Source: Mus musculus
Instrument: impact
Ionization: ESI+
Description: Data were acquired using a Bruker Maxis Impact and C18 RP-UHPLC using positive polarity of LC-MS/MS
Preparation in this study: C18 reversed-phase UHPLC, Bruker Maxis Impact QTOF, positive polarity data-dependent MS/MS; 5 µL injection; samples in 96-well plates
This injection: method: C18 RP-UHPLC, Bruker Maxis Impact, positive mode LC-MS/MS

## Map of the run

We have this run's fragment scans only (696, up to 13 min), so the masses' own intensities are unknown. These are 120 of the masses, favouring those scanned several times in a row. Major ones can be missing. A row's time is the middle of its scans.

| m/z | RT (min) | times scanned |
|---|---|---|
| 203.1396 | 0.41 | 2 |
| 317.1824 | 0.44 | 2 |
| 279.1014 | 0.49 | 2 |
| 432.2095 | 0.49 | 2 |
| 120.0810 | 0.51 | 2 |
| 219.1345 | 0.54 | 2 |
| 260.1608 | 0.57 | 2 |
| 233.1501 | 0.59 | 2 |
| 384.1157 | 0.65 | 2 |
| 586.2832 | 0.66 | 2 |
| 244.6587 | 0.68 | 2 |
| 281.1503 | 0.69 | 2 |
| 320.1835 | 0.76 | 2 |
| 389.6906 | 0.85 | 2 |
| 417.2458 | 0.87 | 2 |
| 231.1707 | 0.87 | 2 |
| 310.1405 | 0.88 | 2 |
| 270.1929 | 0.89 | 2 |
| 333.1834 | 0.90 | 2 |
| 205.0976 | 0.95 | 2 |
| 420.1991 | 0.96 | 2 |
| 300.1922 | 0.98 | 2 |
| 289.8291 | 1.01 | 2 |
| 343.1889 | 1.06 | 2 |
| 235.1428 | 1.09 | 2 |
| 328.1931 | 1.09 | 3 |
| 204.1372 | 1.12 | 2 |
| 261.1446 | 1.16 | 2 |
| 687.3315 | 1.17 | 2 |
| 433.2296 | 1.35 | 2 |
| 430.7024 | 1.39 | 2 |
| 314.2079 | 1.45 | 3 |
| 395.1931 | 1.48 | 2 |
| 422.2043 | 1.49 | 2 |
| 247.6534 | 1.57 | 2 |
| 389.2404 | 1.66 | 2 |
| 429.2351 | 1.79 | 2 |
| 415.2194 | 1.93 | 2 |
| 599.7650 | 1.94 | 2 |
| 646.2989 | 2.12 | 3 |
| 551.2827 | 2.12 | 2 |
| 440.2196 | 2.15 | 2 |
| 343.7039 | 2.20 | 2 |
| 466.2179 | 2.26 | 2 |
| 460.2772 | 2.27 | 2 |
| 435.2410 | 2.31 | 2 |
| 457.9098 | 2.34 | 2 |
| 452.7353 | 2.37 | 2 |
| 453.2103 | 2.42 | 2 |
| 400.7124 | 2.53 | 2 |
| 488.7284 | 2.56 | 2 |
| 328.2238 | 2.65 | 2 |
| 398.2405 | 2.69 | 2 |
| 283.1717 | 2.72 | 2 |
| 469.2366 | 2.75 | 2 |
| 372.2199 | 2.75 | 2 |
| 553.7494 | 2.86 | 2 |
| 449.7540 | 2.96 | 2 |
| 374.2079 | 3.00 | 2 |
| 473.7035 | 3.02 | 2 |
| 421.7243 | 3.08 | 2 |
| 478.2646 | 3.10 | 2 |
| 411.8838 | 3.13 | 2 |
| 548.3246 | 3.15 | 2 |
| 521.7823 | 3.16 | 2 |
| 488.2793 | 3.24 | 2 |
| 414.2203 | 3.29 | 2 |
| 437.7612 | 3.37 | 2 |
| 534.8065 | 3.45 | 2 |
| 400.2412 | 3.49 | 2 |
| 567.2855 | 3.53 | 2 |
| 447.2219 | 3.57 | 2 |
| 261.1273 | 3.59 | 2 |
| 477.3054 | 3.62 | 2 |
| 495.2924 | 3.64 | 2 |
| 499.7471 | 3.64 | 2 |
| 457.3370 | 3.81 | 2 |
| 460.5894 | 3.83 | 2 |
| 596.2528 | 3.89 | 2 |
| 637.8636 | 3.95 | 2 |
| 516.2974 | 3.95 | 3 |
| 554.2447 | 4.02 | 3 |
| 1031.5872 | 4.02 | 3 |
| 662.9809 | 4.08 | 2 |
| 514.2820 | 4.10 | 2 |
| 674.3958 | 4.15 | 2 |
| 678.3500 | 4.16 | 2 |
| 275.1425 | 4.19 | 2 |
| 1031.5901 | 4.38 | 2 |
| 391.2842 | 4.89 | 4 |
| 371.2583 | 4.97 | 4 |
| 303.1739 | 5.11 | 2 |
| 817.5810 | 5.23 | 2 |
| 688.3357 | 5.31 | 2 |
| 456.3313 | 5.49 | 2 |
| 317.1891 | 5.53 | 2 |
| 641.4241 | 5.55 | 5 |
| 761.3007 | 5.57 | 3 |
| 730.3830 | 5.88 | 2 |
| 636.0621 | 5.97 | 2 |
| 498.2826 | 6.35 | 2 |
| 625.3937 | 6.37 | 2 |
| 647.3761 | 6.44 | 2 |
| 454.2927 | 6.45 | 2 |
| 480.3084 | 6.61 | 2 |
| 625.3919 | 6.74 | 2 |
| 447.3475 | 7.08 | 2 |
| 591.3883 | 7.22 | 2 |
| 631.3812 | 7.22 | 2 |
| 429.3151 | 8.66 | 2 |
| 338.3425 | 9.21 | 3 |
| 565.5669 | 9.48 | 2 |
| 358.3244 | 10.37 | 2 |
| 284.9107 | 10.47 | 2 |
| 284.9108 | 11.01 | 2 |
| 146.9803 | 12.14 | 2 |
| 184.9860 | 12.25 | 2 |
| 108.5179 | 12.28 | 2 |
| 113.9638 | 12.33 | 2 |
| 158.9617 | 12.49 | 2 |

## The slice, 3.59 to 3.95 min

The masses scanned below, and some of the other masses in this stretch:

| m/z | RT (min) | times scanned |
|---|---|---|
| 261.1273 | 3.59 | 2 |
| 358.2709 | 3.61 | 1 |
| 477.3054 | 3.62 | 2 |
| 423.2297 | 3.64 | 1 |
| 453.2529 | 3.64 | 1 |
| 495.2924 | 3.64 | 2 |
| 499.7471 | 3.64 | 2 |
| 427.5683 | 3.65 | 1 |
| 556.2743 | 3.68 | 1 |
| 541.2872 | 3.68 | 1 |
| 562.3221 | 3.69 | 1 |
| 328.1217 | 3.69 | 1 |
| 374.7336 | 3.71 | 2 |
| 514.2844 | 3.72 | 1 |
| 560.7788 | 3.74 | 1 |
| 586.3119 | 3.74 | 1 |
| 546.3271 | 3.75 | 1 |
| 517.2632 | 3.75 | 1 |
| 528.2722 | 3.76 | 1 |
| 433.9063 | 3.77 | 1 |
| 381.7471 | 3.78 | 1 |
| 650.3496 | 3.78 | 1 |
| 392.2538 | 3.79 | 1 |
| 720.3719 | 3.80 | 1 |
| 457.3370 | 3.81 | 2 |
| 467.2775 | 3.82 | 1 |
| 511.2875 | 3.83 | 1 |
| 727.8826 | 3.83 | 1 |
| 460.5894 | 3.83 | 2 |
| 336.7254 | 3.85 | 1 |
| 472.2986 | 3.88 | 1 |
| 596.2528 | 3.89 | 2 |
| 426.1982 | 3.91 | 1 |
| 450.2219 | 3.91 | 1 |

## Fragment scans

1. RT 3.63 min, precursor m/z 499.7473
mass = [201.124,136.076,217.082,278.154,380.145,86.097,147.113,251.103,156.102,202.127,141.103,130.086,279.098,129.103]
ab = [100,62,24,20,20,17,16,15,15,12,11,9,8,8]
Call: Low-mass fragments fit 141.103 C7H13N2O+, 86.097 C5H12N+. Often a marker: 86.097 (leucine or isoleucine immonium); isomers are possible. No confident formula. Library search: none.

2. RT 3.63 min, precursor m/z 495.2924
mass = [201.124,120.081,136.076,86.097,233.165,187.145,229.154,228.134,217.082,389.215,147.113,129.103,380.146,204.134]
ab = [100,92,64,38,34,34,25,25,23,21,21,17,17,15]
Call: Low-mass fragments fit 86.097 C5H12N+. Often a marker: 86.097 (leucine or isoleucine immonium); isomers are possible. No confident formula. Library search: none.

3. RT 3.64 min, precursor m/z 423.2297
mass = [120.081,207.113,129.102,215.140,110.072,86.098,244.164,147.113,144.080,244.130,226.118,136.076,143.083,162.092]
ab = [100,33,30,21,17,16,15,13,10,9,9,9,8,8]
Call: Low-mass fragments fit 144.080 C10H10N+. No confident formula. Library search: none.

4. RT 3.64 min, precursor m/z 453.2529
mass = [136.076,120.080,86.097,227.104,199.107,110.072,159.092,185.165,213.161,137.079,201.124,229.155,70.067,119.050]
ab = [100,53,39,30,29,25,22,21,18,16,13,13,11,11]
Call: Low-mass fragments fit 159.092 C10H11N2+, 86.097 C5H12N+. Often a marker: 159.092 (tryptophan immonium), 86.097 (leucine or isoleucine immonium); isomers are possible. No confident formula. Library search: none.

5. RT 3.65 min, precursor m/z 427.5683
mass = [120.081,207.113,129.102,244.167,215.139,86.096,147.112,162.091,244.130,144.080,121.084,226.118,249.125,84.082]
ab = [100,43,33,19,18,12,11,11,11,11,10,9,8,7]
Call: Low-mass fragments fit 144.080 C10H10N+, 86.096 C5H12N+, 84.082 C5H10N+. No confident formula. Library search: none.

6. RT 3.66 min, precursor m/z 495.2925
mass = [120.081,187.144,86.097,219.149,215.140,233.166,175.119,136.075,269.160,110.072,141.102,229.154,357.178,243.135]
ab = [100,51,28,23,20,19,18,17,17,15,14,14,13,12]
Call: Low-mass fragments fit 86.097 C5H12N+. Often a marker: 86.097 (leucine or isoleucine immonium); isomers are possible. No confident formula. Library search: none.

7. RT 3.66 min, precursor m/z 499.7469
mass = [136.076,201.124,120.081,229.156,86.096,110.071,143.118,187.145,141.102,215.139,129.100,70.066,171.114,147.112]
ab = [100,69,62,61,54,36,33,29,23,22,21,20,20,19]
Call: Low-mass fragments fit 110.071 C5H8N3+, 86.096 C5H12N+, 70.066 C4H8N+. Often a marker: 110.071 (histidine immonium), 86.096 (leucine or isoleucine immonium), 70.066 (proline immonium); isomers are possible. No confident formula. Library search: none.

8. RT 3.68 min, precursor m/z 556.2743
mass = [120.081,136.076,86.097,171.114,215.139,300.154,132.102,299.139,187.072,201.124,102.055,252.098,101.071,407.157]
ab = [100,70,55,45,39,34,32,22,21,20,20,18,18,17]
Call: Low-mass fragments fit 132.102 C6H14NO2+, 102.055 C4H8NO2+, 101.071 C4H9N2O+, 86.097 C5H12N+. Often a marker: 86.097 (leucine or isoleucine immonium); isomers are possible. No confident formula. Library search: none.

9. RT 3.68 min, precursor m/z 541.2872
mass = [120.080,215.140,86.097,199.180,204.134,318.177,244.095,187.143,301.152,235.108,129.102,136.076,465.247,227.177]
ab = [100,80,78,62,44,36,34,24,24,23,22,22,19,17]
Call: Low-mass fragments fit 86.097 C5H12N+. Often a marker: 86.097 (leucine or isoleucine immonium); isomers are possible. No confident formula. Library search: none.

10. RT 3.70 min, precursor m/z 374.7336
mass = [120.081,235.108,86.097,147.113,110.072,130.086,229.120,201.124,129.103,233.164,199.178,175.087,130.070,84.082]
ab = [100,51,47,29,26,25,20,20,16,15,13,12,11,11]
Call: Low-mass fragments fit 86.097 C5H12N+, 84.082 C5H10N+. Often a marker: 86.097 (leucine or isoleucine immonium); isomers are possible. No confident formula. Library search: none.

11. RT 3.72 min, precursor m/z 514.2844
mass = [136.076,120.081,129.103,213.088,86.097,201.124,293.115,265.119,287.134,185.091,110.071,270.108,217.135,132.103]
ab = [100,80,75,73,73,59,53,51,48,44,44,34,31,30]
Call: Ion formula probably C26H44NO7S+. A better scan would help confirm this.

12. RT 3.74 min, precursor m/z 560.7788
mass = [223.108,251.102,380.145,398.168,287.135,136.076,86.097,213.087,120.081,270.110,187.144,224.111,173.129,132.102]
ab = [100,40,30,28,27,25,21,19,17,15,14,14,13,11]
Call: Low-mass fragments fit 86.097 C5H12N+. Often a marker: 86.097 (leucine or isoleucine immonium); isomers are possible. No confident formula. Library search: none.

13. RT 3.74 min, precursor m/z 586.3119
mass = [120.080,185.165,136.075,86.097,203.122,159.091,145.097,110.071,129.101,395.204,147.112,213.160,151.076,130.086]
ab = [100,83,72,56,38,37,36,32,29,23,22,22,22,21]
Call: Low-mass fragments fit 159.091 C10H11N2+, 145.097 C6H13N2O2+, 86.097 C5H12N+. Often a marker: 159.091 (tryptophan immonium), 86.097 (leucine or isoleucine immonium); isomers are possible. No confident formula. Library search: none.

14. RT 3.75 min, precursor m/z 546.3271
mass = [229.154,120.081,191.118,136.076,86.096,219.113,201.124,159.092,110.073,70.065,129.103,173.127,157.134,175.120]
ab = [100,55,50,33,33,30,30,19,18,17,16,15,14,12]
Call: Ion C28H44N5O6+, likely [M+H]+ of C28H43N5O6; structure open. Estimated probability 0.84. Class: Polypeptides.

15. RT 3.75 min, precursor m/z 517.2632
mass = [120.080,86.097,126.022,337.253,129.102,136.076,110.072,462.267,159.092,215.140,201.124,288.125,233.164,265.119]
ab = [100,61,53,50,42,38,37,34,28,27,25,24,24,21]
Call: Ion formula probably C21H37N6O9+. The call may need more than this one scan. Estimated probability 0.66.

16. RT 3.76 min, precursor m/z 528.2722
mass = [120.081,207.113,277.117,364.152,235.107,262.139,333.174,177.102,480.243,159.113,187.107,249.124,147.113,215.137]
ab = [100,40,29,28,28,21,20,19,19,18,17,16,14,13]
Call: No confident formula. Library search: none.

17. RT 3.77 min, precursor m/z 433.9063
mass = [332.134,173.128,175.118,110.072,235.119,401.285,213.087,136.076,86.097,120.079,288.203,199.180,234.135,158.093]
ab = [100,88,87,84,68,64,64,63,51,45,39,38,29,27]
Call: Low-mass fragments fit 86.097 C5H12N+. Often a marker: 86.097 (leucine or isoleucine immonium); isomers are possible. No confident formula. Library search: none.

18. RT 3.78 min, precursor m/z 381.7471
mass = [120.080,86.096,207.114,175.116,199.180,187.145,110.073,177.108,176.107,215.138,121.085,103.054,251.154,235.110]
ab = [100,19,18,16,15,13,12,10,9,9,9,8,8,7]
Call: Low-mass fragments fit 103.054 C8H7+, 86.096 C5H12N+. Often a marker: 86.096 (leucine or isoleucine immonium); isomers are possible. No confident formula. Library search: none.

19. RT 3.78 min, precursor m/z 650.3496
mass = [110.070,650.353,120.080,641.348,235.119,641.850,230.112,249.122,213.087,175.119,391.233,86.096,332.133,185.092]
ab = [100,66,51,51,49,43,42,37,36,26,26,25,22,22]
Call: Low-mass fragments fit 110.070 C5H8N3+, 86.096 C5H12N+. Often a marker: 110.070 (histidine immonium), 86.096 (leucine or isoleucine immonium); isomers are possible. No confident formula. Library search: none.

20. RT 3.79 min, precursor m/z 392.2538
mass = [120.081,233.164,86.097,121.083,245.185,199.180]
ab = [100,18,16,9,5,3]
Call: [M+H]+ of C21H33N3O4; a weak lead is Phe-Leu-Ile, CCC(C)C(NC(=O)C(CC(C)C)NC(=O)C(N)Cc1ccccc1)C(=O)O or something close to it. Estimated probability 0.53. Class: Polypeptides.

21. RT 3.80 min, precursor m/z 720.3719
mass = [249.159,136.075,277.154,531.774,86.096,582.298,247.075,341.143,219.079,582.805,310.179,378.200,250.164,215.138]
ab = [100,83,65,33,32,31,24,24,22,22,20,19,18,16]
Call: Low-mass fragments fit 86.096 C5H12N+. Often a marker: 86.096 (leucine or isoleucine immonium); isomers are possible. No confident formula. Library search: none.

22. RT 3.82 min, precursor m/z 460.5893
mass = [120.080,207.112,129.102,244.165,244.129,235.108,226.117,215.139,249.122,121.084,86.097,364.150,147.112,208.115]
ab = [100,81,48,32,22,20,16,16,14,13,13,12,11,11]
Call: Low-mass fragments fit 86.097 C5H12N+. No confident formula. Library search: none.

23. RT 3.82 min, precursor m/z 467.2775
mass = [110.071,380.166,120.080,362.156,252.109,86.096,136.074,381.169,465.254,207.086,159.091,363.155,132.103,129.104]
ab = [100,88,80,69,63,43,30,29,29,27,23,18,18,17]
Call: Low-mass fragments fit 159.091 C10H11N2+, 132.103 C6H14NO2+, 86.096 C5H12N+. Often a marker: 159.091 (tryptophan immonium), 86.096 (leucine or isoleucine immonium); isomers are possible. No confident formula. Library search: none.

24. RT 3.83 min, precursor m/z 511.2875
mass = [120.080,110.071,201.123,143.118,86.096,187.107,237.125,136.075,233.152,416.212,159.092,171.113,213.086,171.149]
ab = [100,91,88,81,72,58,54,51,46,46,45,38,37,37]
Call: Ion formula probably C23H39N6O7+. The call may need more than this one scan. Estimated probability 0.61.

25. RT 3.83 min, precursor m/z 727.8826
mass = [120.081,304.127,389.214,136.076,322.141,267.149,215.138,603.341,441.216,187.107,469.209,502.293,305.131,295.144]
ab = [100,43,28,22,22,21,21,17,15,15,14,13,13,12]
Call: No confident formula. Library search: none.

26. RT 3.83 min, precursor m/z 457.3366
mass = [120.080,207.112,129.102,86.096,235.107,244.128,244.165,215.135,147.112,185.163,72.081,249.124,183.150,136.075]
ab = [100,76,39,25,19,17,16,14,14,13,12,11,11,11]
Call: Ion C23H45N4O5+, likely [M+H]+ of C23H44N4O5; structure open. A better scan would help confirm this. Estimated probability 0.70.

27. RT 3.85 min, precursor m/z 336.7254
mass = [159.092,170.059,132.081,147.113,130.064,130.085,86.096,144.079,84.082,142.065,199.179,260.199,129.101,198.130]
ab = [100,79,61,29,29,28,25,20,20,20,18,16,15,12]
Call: Low-mass fragments fit 132.081 C9H10N+, 130.064 C9H8N+, 86.096 C5H12N+. Often a marker: 130.064 (indole methylene), 86.096 (leucine or isoleucine immonium); isomers are possible. No confident formula. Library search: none.

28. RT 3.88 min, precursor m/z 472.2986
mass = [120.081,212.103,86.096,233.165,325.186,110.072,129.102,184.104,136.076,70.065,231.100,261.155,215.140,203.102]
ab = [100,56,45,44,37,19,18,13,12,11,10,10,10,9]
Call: Low-mass fragments fit 86.096 C5H12N+, 70.065 C4H8N+. Often a marker: 86.096 (leucine or isoleucine immonium); isomers are possible. No confident formula. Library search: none.

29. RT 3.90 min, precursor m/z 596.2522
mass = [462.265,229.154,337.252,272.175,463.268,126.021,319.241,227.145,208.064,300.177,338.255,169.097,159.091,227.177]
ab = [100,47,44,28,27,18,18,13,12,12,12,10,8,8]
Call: [M+H]+ of C26H45NO10S2; a weak lead is 3-Sulfocholyltaurine, CC(CCC(=O)NCCS(=O)(=O)O)C1CCC2C3C(O)CC4CC(OS(=O)(=O)O)CCC4(C)C3CC(O)C12C or something close to it. Estimated probability 0.52. Class: Steroids and steroid derivatives.
Chance of each structure for C26H45NO10S2 [M+H]+: 3-Sulfocholyltaurine, CC(CCC(=O)NCCS(=O)(=O)O)C1CCC2C3C(O)CC4CC(OS(=O)(=O)O)CCC4(C)C3CC(O)C12C, p=40% | CC(CCC(=O)NCCS(=O)(=O)O)C1CCC2C3C(OS(=O)(=O)O)CC4CC(O)CCC4(C)C3CC(O)C12C, p=13% | CC(CCC(=O)NCCS(=O)(=O)O)C1CCC2C3C(OS(=O)(=O)O)C(O)C4CC(O)CCC4(C)C3CCC12C, p=6% | other, p=41%

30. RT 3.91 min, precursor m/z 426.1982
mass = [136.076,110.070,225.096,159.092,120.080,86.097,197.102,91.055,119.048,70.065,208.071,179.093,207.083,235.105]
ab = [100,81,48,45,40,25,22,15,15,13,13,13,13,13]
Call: Low-mass fragments fit 91.055 C7H7+, 86.097 C5H12N+, 70.065 C4H8N+. Often a marker: 86.097 (leucine or isoleucine immonium); isomers are possible. No confident formula. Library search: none.

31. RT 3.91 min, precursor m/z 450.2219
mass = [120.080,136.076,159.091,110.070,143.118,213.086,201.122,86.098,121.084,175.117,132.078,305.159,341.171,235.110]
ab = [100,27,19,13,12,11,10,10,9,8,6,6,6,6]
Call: Low-mass fragments fit 159.091 C10H11N2+. Often a marker: 159.091 (tryptophan immonium); isomers are possible. No confident formula. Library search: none.

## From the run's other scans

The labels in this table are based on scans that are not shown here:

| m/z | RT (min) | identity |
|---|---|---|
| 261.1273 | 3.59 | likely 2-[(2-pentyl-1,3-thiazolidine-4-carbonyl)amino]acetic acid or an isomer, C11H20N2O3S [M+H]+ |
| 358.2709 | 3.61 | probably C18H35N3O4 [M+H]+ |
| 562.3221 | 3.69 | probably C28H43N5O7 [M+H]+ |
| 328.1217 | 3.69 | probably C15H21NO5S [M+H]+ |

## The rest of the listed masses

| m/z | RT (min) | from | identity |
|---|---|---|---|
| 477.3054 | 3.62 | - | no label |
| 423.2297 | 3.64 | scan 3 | no label |
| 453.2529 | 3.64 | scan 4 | no label |
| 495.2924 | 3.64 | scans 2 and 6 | no label |
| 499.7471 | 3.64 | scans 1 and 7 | no label |
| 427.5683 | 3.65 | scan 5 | no label |
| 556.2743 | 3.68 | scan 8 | no label |
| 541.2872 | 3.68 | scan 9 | no label |
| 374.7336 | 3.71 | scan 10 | no label |
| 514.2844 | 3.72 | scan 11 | tentatively C26H44NO7S+ |
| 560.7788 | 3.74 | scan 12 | no label |
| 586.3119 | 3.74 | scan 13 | no label |
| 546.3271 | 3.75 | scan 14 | probably C28H43N5O6 [M+H]+ |
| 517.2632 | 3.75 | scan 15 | tentatively C21H37N6O9+ |
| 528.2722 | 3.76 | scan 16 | no label |
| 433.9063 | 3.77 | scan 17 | no label |
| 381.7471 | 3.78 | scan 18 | no label |
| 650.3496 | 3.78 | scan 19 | no label |
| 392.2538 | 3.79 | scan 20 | tentatively Phe-Leu-Ile or an isomer, C21H33N3O4 [M+H]+ |
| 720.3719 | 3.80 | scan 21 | no label |
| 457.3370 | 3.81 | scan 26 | probably C23H44N4O5 [M+H]+ |
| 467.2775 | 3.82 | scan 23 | no label |
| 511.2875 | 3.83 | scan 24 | tentatively C23H39N6O7+ |
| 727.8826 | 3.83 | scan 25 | no label |
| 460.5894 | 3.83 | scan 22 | no label |
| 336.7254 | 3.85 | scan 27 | no label |
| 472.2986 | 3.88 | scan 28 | no label |
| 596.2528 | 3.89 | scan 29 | tentatively 3-Sulfocholyltaurine or an isomer, C26H45NO10S2 [M+H]+ |
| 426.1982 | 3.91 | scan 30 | no label |
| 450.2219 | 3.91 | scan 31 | no label |